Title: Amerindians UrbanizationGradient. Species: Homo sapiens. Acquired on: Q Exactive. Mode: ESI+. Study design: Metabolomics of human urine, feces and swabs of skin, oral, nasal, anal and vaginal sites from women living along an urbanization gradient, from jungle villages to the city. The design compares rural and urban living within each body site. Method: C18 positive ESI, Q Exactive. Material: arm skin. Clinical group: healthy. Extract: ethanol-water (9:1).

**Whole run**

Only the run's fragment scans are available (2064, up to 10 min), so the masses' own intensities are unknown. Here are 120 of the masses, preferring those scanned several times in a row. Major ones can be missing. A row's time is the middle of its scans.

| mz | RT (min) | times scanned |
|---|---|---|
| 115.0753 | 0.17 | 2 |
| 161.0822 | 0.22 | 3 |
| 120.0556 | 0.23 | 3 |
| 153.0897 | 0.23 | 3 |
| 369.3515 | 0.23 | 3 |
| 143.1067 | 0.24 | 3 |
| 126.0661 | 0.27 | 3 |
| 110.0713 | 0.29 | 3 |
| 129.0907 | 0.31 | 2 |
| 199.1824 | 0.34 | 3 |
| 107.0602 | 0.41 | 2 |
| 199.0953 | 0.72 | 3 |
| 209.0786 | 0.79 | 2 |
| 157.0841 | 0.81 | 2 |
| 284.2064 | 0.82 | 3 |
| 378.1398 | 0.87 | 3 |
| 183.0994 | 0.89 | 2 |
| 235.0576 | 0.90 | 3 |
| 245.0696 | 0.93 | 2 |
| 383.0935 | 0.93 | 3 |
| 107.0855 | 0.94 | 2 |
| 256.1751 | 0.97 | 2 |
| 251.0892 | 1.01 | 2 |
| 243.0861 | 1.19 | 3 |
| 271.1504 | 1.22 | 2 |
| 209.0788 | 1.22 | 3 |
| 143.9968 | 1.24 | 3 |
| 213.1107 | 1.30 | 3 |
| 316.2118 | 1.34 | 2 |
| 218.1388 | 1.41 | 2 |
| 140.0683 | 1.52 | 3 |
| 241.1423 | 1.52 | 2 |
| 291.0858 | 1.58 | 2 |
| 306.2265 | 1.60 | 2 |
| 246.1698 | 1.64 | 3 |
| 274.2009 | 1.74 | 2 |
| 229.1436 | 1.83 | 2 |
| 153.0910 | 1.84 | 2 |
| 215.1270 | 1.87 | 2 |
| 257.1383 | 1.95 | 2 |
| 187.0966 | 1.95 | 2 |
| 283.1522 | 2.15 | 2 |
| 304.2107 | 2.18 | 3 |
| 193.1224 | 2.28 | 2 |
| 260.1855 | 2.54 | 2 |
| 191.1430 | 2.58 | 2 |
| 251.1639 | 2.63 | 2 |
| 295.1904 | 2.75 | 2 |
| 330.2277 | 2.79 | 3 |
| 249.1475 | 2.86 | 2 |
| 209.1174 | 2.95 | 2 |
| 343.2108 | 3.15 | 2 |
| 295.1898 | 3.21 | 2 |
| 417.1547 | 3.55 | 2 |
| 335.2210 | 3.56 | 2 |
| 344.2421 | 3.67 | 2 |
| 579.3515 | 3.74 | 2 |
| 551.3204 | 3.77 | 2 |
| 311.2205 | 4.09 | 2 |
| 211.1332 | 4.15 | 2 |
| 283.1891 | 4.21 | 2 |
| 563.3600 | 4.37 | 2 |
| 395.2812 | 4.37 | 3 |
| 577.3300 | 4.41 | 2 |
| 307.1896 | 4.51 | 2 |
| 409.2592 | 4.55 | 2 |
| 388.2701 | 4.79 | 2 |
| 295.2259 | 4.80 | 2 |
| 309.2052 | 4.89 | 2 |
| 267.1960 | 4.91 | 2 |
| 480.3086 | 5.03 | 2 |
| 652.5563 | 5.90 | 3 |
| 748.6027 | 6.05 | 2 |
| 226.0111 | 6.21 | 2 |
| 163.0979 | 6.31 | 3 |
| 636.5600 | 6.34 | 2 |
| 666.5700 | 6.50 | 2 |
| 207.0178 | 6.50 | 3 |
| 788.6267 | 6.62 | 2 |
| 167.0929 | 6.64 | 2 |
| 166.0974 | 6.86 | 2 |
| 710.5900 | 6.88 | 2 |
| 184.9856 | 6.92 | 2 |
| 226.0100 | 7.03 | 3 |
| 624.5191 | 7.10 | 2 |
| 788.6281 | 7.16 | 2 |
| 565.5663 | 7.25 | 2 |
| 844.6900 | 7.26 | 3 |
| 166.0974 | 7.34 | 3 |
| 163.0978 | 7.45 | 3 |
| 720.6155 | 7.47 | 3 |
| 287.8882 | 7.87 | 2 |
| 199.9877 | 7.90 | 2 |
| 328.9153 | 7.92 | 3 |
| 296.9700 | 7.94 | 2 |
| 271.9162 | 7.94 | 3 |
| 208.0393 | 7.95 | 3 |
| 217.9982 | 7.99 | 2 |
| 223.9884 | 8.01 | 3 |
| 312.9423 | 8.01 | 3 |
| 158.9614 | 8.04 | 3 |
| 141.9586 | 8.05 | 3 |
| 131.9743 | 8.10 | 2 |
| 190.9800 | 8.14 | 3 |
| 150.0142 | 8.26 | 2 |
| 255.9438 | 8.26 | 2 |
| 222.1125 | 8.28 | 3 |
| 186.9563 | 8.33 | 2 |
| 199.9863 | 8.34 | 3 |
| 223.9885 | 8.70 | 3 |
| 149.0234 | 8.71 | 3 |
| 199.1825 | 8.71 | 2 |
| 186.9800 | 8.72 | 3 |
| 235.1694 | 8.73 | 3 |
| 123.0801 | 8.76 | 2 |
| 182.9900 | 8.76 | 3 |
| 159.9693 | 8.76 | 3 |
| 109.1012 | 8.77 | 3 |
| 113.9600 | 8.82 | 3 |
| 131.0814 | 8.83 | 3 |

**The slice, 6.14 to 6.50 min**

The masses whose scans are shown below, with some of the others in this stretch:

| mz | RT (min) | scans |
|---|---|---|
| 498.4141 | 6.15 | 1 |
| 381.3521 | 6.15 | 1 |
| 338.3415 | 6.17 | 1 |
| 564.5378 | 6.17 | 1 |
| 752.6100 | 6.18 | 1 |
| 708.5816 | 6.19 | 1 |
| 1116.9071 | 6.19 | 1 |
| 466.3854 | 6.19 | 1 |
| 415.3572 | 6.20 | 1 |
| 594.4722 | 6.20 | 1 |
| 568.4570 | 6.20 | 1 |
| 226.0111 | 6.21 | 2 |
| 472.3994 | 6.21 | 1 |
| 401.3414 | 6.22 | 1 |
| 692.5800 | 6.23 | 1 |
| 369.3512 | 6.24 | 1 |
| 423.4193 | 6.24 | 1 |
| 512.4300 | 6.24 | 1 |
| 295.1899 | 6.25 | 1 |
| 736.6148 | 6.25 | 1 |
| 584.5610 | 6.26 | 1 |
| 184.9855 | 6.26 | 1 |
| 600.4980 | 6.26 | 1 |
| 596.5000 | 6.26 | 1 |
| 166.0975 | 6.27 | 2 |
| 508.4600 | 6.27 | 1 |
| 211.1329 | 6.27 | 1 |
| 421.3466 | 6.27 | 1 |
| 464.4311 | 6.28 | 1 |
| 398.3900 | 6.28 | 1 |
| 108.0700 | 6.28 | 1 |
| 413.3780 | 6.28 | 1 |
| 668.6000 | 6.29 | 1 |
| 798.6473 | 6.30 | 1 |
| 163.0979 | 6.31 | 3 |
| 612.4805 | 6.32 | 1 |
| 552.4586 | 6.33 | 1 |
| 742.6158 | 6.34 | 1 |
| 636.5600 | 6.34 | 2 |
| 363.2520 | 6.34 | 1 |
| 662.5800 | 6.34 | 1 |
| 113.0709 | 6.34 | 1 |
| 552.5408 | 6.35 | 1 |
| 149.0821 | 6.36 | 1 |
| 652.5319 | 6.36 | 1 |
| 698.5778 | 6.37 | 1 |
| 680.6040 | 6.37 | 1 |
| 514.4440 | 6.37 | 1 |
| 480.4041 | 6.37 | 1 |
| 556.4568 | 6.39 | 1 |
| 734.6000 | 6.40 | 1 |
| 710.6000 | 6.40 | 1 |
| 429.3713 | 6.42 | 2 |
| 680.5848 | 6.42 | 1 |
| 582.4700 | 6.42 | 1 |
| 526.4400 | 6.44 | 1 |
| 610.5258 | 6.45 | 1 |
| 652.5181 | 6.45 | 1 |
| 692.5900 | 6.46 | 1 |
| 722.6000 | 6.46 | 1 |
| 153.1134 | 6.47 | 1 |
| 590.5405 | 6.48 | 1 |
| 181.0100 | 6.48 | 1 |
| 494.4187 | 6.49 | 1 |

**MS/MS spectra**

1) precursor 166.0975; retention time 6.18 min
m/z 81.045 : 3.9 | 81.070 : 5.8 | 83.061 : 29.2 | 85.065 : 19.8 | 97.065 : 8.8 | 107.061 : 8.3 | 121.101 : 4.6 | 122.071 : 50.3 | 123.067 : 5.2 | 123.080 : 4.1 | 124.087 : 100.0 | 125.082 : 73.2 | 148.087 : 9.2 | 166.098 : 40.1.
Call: Ion C8H12N3O+, likely [M+H]+ of C8H11N3O; structure open.
Possible structures for C8H11N3O [M+H]+ (probability): N-[(2-methylpyrimidin-4-yl)methyl]acetamide, CC(=O)NCc1ccnc(C)n1 0.05; CC(=O)Cc1cnc(C)nc1N (in silico) 0.05; Cc1ncc(CCC=O)c(N)n1 (in silico) 0.03; other 0.87
Peak assignments: m/z 166.098 precursor; m/z 148.087 C8H10N3+; m/z 124.087 C6H10N3+; m/z 122.071 C6H8N3+; m/z 107.061 C6H7N2+; m/z 97.065 C6H9O+; m/z 85.065 C5H9O+; m/z 83.061 C4H7N2+; m/z 81.070 C6H9+

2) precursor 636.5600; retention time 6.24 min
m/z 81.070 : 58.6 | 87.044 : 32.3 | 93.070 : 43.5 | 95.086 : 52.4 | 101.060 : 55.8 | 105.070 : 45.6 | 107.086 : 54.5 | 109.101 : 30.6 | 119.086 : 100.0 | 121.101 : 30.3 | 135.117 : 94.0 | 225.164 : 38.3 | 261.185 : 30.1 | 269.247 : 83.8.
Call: Fragments with one fitting formula: 135.117 C10H15+, 119.086 C9H11+, 109.101 C8H13+, 107.086 C8H11+, 105.070 C8H9+, 95.086 C7H11+, 93.070 C7H9+, 87.044 C4H7O2+, 81.070 C6H9+. No formula scored well. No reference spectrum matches.

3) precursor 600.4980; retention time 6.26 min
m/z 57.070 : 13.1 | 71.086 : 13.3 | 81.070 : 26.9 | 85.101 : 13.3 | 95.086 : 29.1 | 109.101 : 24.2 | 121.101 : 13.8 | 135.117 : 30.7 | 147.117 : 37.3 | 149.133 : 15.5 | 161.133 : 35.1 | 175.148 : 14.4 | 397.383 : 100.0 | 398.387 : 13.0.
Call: C38H66NO4+ fits the precursor's mass; [M+H]+ of C38H65NO4. Structure not assigned.
Peak assignments: m/z 397.383 C29H49+; m/z 175.148 C13H19+; m/z 161.133 C12H17+; m/z 149.133 C11H17+; m/z 147.117 C11H15+; m/z 135.117 C10H15+; m/z 109.101 C8H13+; m/z 95.086 C7H11+; m/z 85.101 C6H13+; m/z 81.070 C6H9+; m/z 71.086 C5H11+; m/z 57.070 C4H9+

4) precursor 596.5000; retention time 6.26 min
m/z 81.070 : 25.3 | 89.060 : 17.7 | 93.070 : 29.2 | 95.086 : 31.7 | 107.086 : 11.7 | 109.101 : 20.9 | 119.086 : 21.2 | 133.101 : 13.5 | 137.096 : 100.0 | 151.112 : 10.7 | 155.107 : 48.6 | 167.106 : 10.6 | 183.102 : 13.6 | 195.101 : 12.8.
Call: Fragments with one fitting formula: 151.112 C10H15O+, 119.086 C9H11+, 109.101 C8H13+, 107.086 C8H11+, 95.086 C7H11+, 93.070 C7H9+, 89.060 C4H9O2+, 81.070 C6H9+. Ranked ion formulas (unconfirmed): C34H66N3O5+ 0.18. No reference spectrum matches.

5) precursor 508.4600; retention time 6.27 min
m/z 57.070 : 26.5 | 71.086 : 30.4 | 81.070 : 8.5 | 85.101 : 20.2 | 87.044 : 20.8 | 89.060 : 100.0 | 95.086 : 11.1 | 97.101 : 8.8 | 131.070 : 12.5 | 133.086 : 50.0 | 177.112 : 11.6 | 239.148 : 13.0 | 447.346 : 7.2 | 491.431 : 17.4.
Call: Ion C28H62NO6+, likely [M+NH4]+ of C28H58O6; structure open.
Possible structures for C28H58O6 [M+NH4]+ (probability): 2-[2-[2-[2-(2-octadecoxyethoxy)ethoxy]ethoxy]ethoxy]ethanol, CCCCCCCCCCCCCCCCCCOCCOCCOCCOCCOCCO 0.49; other 0.51
Peak assignments: m/z 491.431 C28H59O6+; m/z 239.148 C10H23O6+; m/z 131.070 C6H11O3+; m/z 97.101 C7H13+; m/z 95.086 C7H11+; m/z 87.044 C4H7O2+; m/z 85.101 C6H13+; m/z 81.070 C6H9+; m/z 71.086 C5H11+; m/z 57.070 C4H9+

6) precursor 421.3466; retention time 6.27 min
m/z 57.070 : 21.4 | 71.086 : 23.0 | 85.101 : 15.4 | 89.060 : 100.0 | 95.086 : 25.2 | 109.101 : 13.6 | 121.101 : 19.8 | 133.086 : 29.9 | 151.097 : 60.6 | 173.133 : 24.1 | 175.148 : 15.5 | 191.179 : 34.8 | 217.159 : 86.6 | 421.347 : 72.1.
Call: Composition C30H45O+; not identified further. A better scan would help confirm this.
Peak assignments: m/z 421.347 precursor; m/z 217.159 C15H21O+; m/z 191.179 C14H23+; m/z 175.148 C13H19+; m/z 173.133 C13H17+; m/z 109.101 C8H13+; m/z 95.086 C7H11+; m/z 85.101 C6H13+; m/z 71.086 C5H11+; m/z 57.070 C4H9+

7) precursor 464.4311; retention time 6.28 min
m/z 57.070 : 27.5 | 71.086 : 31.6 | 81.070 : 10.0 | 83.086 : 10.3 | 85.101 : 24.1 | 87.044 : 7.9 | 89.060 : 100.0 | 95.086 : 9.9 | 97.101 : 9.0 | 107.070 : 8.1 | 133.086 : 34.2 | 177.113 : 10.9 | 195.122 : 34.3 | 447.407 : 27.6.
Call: Ion C26H58NO5+, likely [M+NH4]+ of C26H54O5; structure open.
Possible structures for C26H54O5 [M+NH4]+ (probability): 2-[2-[2-(2-octadecoxyethoxy)ethoxy]ethoxy]ethanol, CCCCCCCCCCCCCCCCCCOCCOCCOCCOCCO 0.46; other 0.54
Peak assignments: m/z 447.407 C26H55O5+; m/z 195.122 C8H19O5+; m/z 107.070 C4H11O3+; m/z 97.101 C7H13+; m/z 95.086 C7H11+; m/z 87.044 C4H7O2+; m/z 85.101 C6H13+; m/z 83.086 C6H11+; m/z 81.070 C6H9+; m/z 71.086 C5H11+; m/z 57.070 C4H9+

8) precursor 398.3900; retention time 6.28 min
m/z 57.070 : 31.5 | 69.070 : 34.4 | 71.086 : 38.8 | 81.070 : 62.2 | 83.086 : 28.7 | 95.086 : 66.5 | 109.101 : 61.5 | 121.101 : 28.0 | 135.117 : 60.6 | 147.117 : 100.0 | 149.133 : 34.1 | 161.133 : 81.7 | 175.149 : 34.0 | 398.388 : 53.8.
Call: Fragments with one fitting formula: 161.133 C12H17+, 149.133 C11H17+, 147.117 C11H15+, 135.117 C10H15+, 109.101 C8H13+, 95.086 C7H11+, 83.086 C6H11+, 81.070 C6H9+, 71.086 C5H11+, 69.070 C5H9+, 57.070 C4H9+. No formula scored well. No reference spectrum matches.

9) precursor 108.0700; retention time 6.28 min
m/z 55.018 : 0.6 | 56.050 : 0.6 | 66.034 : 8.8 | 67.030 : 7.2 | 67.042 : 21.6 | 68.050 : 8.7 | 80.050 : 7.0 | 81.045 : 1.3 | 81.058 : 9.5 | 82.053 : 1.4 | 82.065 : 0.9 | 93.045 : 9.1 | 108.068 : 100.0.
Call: Fragments with one fitting formula: 93.045 C5H5N2+, 81.045 C4H5N2+, 80.050 C5H6N+, 68.050 C4H6N+, 67.030 C3H3N2+, 66.034 C4H4N+. No formula scored well. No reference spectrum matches.

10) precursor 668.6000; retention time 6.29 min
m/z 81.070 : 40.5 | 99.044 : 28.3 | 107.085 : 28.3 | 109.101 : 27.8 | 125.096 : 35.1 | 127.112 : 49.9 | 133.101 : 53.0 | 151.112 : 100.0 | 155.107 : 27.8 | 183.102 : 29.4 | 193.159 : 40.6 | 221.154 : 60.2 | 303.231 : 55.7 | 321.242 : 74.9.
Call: Fragments with one fitting formula: 109.101 C8H13+, 107.085 C8H11+, 81.070 C6H9+. Ranked ion formulas (unconfirmed): C44H78NO3+ 0.28. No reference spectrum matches.

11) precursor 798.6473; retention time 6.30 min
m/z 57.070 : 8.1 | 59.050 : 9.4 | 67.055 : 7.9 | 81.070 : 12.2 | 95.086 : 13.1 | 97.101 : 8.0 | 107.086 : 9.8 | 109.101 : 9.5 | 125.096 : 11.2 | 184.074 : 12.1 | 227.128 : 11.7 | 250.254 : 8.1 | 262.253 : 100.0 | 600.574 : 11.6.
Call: Tentatively the lipid HexCer 40:2;O3 (C46H87NO9, [M+H]+). A better scan would help confirm this.
Peak assignments: m/z 600.574 C40H74NO2+; m/z 262.253 C18H32N+; m/z 250.254 C17H32N+; m/z 227.128 C12H19O4+; m/z 109.101 C8H13+; m/z 107.086 C8H11+; m/z 97.101 C7H13+; m/z 95.086 C7H11+; m/z 81.070 C6H9+; m/z 67.055 C5H7+; m/z 59.050 C3H7O+; m/z 57.070 C4H9+

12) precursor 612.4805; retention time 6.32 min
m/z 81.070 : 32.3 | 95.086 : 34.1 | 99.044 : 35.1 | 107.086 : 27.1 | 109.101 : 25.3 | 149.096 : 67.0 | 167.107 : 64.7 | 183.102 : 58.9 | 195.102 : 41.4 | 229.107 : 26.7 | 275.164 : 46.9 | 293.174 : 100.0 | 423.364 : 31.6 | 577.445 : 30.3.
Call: Tentative composition C35H66NO7+.
Peak assignments: m/z 577.445 C35H61O6+; m/z 293.174 C17H25O4+; m/z 275.164 C17H23O3+; m/z 229.107 C11H17O5+; m/z 195.102 C11H15O3+; m/z 183.102 C10H15O3+; m/z 167.107 C10H15O2+; m/z 149.096 C10H13O+; m/z 109.101 C8H13+; m/z 107.086 C8H11+; m/z 99.044 C5H7O2+; m/z 95.086 C7H11+; m/z 81.070 C6H9+

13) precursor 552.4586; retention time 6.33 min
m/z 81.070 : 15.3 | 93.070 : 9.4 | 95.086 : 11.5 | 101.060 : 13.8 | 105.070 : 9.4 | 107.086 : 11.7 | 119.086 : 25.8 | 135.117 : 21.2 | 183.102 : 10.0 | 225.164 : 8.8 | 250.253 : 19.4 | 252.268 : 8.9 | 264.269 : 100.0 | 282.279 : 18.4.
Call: Fragments with one fitting formula: 135.117 C10H15+, 119.086 C9H11+, 107.086 C8H11+, 105.070 C8H9+, 95.086 C7H11+, 93.070 C7H9+, 81.070 C6H9+. No formula scored well. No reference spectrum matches.

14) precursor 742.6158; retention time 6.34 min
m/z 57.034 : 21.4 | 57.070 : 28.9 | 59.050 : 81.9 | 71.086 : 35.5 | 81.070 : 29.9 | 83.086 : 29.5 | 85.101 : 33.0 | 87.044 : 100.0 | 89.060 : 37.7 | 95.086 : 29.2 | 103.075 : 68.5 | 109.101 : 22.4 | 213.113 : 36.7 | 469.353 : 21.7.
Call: Tentative composition C43H84NO8+.
Peak assignments: m/z 469.353 C27H49O6+; m/z 213.113 C11H17O4+; m/z 109.101 C8H13+; m/z 103.075 C5H11O2+; m/z 95.086 C7H11+; m/z 87.044 C4H7O2+; m/z 85.101 C6H13+; m/z 83.086 C6H11+; m/z 81.070 C6H9+; m/z 71.086 C5H11+; m/z 59.050 C3H7O+; m/z 57.070 C4H9+; m/z 57.034 C3H5O+

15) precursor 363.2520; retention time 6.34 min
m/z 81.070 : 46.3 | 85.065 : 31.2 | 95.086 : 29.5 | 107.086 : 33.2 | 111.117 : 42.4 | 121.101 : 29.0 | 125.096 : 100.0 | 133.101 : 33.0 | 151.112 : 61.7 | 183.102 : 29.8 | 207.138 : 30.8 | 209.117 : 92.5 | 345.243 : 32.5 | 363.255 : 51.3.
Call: Composition C22H35O4+; not identified further.
Peak assignments: m/z 363.255 precursor; m/z 345.243 C22H33O3+; m/z 209.117 C12H17O3+; m/z 207.138 C13H19O2+; m/z 183.102 C10H15O3+; m/z 151.112 C10H15O+; m/z 111.117 C8H15+; m/z 107.086 C8H11+; m/z 95.086 C7H11+; m/z 85.065 C5H9O+; m/z 81.070 C6H9+

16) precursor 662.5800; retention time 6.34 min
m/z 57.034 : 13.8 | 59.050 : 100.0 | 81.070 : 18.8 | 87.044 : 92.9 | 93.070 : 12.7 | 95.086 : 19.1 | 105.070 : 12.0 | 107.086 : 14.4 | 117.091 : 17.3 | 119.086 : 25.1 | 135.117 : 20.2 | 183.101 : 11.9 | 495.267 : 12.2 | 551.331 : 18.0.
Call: Fragments with one fitting formula: 135.117 C10H15+, 119.086 C9H11+, 107.086 C8H11+, 105.070 C8H9+, 95.086 C7H11+, 93.070 C7H9+, 87.044 C4H7O2+, 81.070 C6H9+, 59.050 C3H7O+, 57.034 C3H5O+. No formula scored well. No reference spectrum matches.

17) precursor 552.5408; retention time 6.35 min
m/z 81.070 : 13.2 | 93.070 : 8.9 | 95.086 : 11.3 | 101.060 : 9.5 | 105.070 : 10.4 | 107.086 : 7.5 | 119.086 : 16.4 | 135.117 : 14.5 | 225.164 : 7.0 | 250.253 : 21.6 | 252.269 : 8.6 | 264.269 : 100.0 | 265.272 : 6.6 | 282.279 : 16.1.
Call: Fragments with one fitting formula: 135.117 C10H15+, 119.086 C9H11+, 107.086 C8H11+, 105.070 C8H9+, 95.086 C7H11+, 93.070 C7H9+, 81.070 C6H9+. No formula scored well. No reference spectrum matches.

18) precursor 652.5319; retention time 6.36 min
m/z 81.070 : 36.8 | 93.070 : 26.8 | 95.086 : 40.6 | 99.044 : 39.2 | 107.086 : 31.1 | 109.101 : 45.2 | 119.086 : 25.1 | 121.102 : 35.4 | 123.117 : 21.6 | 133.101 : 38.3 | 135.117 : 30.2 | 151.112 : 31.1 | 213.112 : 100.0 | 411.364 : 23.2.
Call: Fragments with one fitting formula: 135.117 C10H15+, 123.117 C9H15+, 119.086 C9H11+, 109.101 C8H13+, 107.086 C8H11+, 95.086 C7H11+, 93.070 C7H9+, 81.070 C6H9+. Ranked ion formulas (unconfirmed): C42H70NO4+ 0.37. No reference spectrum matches.

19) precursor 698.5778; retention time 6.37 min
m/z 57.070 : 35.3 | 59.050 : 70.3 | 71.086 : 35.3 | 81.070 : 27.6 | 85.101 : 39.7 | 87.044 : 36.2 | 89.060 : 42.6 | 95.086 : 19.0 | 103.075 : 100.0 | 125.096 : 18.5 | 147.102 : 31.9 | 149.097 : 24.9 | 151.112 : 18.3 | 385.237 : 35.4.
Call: Tentative composition C37H80NO10+.
Possible structures for C37H76O10 [M+NH4]+ (probability): CCCCCCCCCCCCCCCCCCOCCOCCOCCOCCOCCOCCOCCOCCOCCOC 0.38; other 0.62
Peak assignments: m/z 151.112 C10H15O+; m/z 149.097 C10H13O+; m/z 147.102 C7H15O3+; m/z 103.075 C5H11O2+; m/z 95.086 C7H11+; m/z 87.044 C4H7O2+; m/z 85.101 C6H13+; m/z 81.070 C6H9+; m/z 71.086 C5H11+; m/z 59.050 C3H7O+; m/z 57.070 C4H9+

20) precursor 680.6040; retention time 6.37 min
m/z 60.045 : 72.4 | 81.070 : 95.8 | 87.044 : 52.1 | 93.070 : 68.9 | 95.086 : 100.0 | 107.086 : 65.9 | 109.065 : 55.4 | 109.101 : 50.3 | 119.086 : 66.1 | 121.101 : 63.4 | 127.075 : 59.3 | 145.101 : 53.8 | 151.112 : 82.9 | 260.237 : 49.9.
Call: Fragments with one fitting formula: 151.112 C10H15O+, 145.101 C11H13+, 119.086 C9H11+, 109.101 C8H13+, 109.065 C7H9O+, 107.086 C8H11+, 95.086 C7H11+, 93.070 C7H9+, 87.044 C4H7O2+, 81.070 C6H9+, 60.045 C2H6NO+. No formula scored well. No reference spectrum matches.

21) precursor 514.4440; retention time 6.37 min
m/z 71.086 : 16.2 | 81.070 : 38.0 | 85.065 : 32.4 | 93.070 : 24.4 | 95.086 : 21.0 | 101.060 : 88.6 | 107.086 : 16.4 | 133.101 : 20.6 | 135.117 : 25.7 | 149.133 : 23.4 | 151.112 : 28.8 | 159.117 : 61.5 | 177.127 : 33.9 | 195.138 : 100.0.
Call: Ranked ion formulas (unconfirmed): C30H60NO5+ 0.52. Top candidate: [M+NH4]+ of C30H56O5. Under C30H60NO5+: peaks explained: 195.138 C12H19O2+, 177.127 C12H17O+, 159.117 C12H15+, 151.112 C10H15O+, 149.133 C11H17+, 135.117 C10H15+, 107.086 C8H11+, 101.060 C5H9O2+, 95.086 C7H11+, 93.070 C7H9+, 85.065 C5H9O+, 81.070 C6H9+, 71.086 C5H11+. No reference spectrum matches.

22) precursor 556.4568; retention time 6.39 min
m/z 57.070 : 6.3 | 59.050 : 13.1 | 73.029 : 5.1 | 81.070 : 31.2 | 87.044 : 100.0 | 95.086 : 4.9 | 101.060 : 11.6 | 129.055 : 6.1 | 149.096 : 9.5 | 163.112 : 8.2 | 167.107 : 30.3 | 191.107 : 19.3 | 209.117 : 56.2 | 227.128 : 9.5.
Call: Ion C32H62NO6+, likely [M+NH4]+ of C32H58O6; structure open.
Peak assignments: m/z 227.128 C12H19O4+; m/z 209.117 C12H17O3+; m/z 191.107 C12H15O2+; m/z 167.107 C10H15O2+; m/z 163.112 C11H15O+; m/z 149.096 C10H13O+; m/z 129.055 C6H9O3+; m/z 101.060 C5H9O2+; m/z 95.086 C7H11+; m/z 87.044 C4H7O2+; m/z 81.070 C6H9+; m/z 73.029 C3H5O2+; m/z 59.050 C3H7O+; m/z 57.070 C4H9+

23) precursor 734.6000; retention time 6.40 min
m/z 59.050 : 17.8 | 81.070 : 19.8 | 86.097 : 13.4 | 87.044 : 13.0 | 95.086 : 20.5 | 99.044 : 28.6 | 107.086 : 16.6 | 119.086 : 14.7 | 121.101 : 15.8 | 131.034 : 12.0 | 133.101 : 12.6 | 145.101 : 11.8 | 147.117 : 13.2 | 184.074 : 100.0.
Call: Fragments with one fitting formula: 147.117 C11H15+, 145.101 C11H13+, 119.086 C9H11+, 107.086 C8H11+, 99.044 C5H7O2+, 95.086 C7H11+, 87.044 C4H7O2+, 86.097 C5H12N+, 81.070 C6H9+, 59.050 C3H7O+. No formula scored well. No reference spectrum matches.

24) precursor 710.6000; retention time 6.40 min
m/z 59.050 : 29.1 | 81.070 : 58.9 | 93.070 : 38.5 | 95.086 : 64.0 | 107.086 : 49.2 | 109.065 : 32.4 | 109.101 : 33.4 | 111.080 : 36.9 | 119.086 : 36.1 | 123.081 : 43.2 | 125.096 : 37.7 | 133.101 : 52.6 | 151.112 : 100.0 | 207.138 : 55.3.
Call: Fragments with one fitting formula: 151.112 C10H15O+, 119.086 C9H11+, 109.101 C8H13+, 109.065 C7H9O+, 107.086 C8H11+, 95.086 C7H11+, 93.070 C7H9+, 81.070 C6H9+, 59.050 C3H7O+. No formula scored well. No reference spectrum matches.

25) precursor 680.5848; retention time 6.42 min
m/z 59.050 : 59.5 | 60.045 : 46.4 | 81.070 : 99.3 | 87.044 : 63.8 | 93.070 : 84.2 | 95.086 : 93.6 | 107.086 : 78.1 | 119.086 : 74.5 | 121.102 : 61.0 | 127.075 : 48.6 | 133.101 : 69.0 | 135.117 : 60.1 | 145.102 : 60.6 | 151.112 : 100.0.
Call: Fragments with one fitting formula: 151.112 C10H15O+, 145.102 C11H13+, 135.117 C10H15+, 119.086 C9H11+, 107.086 C8H11+, 95.086 C7H11+, 93.070 C7H9+, 87.044 C4H7O2+, 81.070 C6H9+, 60.045 C2H6NO+, 59.050 C3H7O+. Ranked ion formulas (unconfirmed): C41H78NO6+ 0.43. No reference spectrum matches.

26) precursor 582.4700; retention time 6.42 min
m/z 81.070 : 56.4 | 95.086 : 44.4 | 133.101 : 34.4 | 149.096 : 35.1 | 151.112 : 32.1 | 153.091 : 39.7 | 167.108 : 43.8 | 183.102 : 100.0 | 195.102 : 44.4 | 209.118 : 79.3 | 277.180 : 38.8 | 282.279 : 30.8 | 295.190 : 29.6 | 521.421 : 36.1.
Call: Fragments with one fitting formula: 167.108 C10H15O2+, 149.096 C10H13O+, 95.086 C7H11+, 81.070 C6H9+. Ranked ion formulas (unconfirmed): C34H64NO6+ 0.36. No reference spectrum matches.

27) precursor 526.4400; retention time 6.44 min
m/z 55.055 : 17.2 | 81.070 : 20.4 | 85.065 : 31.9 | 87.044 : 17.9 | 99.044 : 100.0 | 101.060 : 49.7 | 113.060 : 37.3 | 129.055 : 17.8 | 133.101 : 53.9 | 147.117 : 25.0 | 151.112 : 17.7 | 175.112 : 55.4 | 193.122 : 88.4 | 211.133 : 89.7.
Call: Fragments with one fitting formula: 151.112 C10H15O+, 147.117 C11H15+, 113.060 C6H9O2+, 101.060 C5H9O2+, 87.044 C4H7O2+, 85.065 C5H9O+, 81.070 C6H9+, 55.055 C4H7+. No formula scored well. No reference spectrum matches.

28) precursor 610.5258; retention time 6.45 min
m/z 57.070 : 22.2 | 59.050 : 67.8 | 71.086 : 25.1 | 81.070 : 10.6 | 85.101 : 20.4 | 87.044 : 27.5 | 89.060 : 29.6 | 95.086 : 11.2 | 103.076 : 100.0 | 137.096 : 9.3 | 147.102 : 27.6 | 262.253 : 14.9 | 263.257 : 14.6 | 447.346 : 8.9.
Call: Ion C33H72NO8+, likely [M+NH4]+ of C33H68O8; structure open. A better scan would help confirm this.
Possible structures for C33H68O8 [M+NH4]+ (probability): CCCCCCCCCCCCCCCOCC(C)OCC(C)OCC(C)OCC(C)OCCOCCOCCO 0.14; CCCCCCCCCCCCCCOCC(C)OCC(C)OCC(C)OCC(C)OCC(C)OCCOCCO 0.08; other 0.78
Peak assignments: m/z 262.253 C18H32N+; m/z 147.102 C7H15O3+; m/z 137.096 C9H13O+; m/z 103.076 C5H11O2+; m/z 95.086 C7H11+; m/z 87.044 C4H7O2+; m/z 85.101 C6H13+; m/z 81.070 C6H9+; m/z 71.086 C5H11+; m/z 59.050 C3H7O+; m/z 57.070 C4H9+

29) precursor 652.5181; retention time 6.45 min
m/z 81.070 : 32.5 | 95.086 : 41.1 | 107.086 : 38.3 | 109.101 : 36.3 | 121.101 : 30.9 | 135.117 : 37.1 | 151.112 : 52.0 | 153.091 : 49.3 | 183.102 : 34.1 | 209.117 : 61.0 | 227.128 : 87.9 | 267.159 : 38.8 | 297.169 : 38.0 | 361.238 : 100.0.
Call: Ion C38H70NO7+, likely [M+NH4]+ of C38H66O7; structure open.
Peak assignments: m/z 297.169 C16H25O5+; m/z 267.159 C15H23O4+; m/z 227.128 C12H19O4+; m/z 209.117 C12H17O3+; m/z 183.102 C10H15O3+; m/z 153.091 C9H13O2+; m/z 151.112 C10H15O+; m/z 135.117 C10H15+; m/z 109.101 C8H13+; m/z 107.086 C8H11+; m/z 95.086 C7H11+; m/z 81.070 C6H9+

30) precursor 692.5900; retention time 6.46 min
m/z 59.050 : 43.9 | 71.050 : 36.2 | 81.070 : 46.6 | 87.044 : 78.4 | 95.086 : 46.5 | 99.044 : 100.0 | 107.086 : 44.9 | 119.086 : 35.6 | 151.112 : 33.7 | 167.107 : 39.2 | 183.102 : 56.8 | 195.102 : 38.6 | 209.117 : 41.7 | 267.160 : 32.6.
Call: Fragments with one fitting formula: 119.086 C9H11+, 107.086 C8H11+, 99.044 C5H7O2+, 95.086 C7H11+, 87.044 C4H7O2+, 81.070 C6H9+, 71.050 C4H7O+, 59.050 C3H7O+. No formula scored well. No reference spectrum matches.

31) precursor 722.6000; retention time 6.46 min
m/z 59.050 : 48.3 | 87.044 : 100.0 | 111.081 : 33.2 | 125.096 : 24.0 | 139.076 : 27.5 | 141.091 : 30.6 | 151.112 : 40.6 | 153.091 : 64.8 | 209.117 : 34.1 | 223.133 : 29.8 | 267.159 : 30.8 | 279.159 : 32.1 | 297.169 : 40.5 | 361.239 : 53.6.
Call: Fragments with one fitting formula: 111.081 C7H11O+, 87.044 C4H7O2+, 59.050 C3H7O+. No formula scored well. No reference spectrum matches.

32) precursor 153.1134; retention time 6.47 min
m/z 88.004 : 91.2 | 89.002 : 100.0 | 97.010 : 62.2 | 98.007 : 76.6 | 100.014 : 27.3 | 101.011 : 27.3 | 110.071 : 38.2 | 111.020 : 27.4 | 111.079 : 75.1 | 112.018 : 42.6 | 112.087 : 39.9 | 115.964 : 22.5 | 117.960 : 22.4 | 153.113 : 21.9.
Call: Tentative composition C7H13N4+. Much of the strong signal is not assigned to this ion.

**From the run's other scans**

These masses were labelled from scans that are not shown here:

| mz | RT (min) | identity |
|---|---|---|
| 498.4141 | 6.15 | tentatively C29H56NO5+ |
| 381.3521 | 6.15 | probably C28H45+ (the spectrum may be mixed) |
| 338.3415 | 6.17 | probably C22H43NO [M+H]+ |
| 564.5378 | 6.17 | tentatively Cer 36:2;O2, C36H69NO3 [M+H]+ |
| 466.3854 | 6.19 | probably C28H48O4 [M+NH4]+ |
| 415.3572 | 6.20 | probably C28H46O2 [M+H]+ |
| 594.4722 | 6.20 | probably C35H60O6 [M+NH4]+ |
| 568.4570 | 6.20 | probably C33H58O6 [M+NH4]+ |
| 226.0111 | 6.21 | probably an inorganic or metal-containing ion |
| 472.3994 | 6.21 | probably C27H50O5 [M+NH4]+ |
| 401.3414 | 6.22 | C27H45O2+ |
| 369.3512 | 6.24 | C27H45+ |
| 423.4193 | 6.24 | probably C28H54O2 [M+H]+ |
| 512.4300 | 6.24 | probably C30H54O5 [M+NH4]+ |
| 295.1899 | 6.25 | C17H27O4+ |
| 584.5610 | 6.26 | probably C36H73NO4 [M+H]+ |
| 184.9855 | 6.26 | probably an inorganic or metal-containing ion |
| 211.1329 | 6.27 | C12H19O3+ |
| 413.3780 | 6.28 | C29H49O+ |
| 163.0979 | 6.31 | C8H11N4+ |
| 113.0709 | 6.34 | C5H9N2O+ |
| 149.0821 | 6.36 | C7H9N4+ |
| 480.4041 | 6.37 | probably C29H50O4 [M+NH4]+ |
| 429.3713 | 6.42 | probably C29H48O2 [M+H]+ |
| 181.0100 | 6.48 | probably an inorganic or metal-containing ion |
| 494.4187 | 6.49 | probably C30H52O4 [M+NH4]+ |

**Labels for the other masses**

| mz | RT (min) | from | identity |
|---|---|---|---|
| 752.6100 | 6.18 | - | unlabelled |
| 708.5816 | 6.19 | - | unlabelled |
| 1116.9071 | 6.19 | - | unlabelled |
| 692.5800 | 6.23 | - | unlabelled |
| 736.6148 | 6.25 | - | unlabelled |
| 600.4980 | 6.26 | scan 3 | probably C38H65NO4 [M+H]+ |
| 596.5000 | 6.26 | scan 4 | unlabelled |
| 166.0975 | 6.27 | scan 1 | probably C8H11N3O [M+H]+ |
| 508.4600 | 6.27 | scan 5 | probably C28H58O6 [M+NH4]+ |
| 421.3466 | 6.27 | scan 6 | probably C30H45O+ |
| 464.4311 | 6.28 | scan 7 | probably C26H54O5 [M+NH4]+ |
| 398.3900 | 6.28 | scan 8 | unlabelled |
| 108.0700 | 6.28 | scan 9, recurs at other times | unlabelled (perhaps background, or a peak's tail) |
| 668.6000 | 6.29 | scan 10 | unlabelled |
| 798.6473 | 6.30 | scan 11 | tentatively HexCer 40:2;O3, C46H87NO9 [M+H]+ |
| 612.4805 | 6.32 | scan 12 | tentatively C35H66NO7+ |
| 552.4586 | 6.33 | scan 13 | unlabelled |
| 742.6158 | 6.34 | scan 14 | tentatively C43H84NO8+ |
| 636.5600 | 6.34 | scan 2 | unlabelled |
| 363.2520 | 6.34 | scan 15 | C22H35O4+ |
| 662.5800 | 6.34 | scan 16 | unlabelled |
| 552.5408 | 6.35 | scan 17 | unlabelled |
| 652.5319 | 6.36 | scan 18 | unlabelled |
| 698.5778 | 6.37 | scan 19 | tentatively C37H80NO10+ |
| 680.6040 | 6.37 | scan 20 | unlabelled |
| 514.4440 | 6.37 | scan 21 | unlabelled |
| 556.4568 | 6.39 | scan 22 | probably C32H58O6 [M+NH4]+ |
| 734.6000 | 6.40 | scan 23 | unlabelled |
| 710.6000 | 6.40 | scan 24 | unlabelled |
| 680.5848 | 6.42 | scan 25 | unlabelled |
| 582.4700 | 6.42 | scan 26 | unlabelled |
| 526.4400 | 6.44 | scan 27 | unlabelled |
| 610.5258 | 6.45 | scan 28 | probably C33H68O8 [M+NH4]+ |
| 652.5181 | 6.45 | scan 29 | probably C38H66O7 [M+NH4]+ |
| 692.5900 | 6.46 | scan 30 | unlabelled |
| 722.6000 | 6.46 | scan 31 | unlabelled |
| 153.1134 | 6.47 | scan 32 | tentatively C7H13N4+ (the spectrum may be mixed) |
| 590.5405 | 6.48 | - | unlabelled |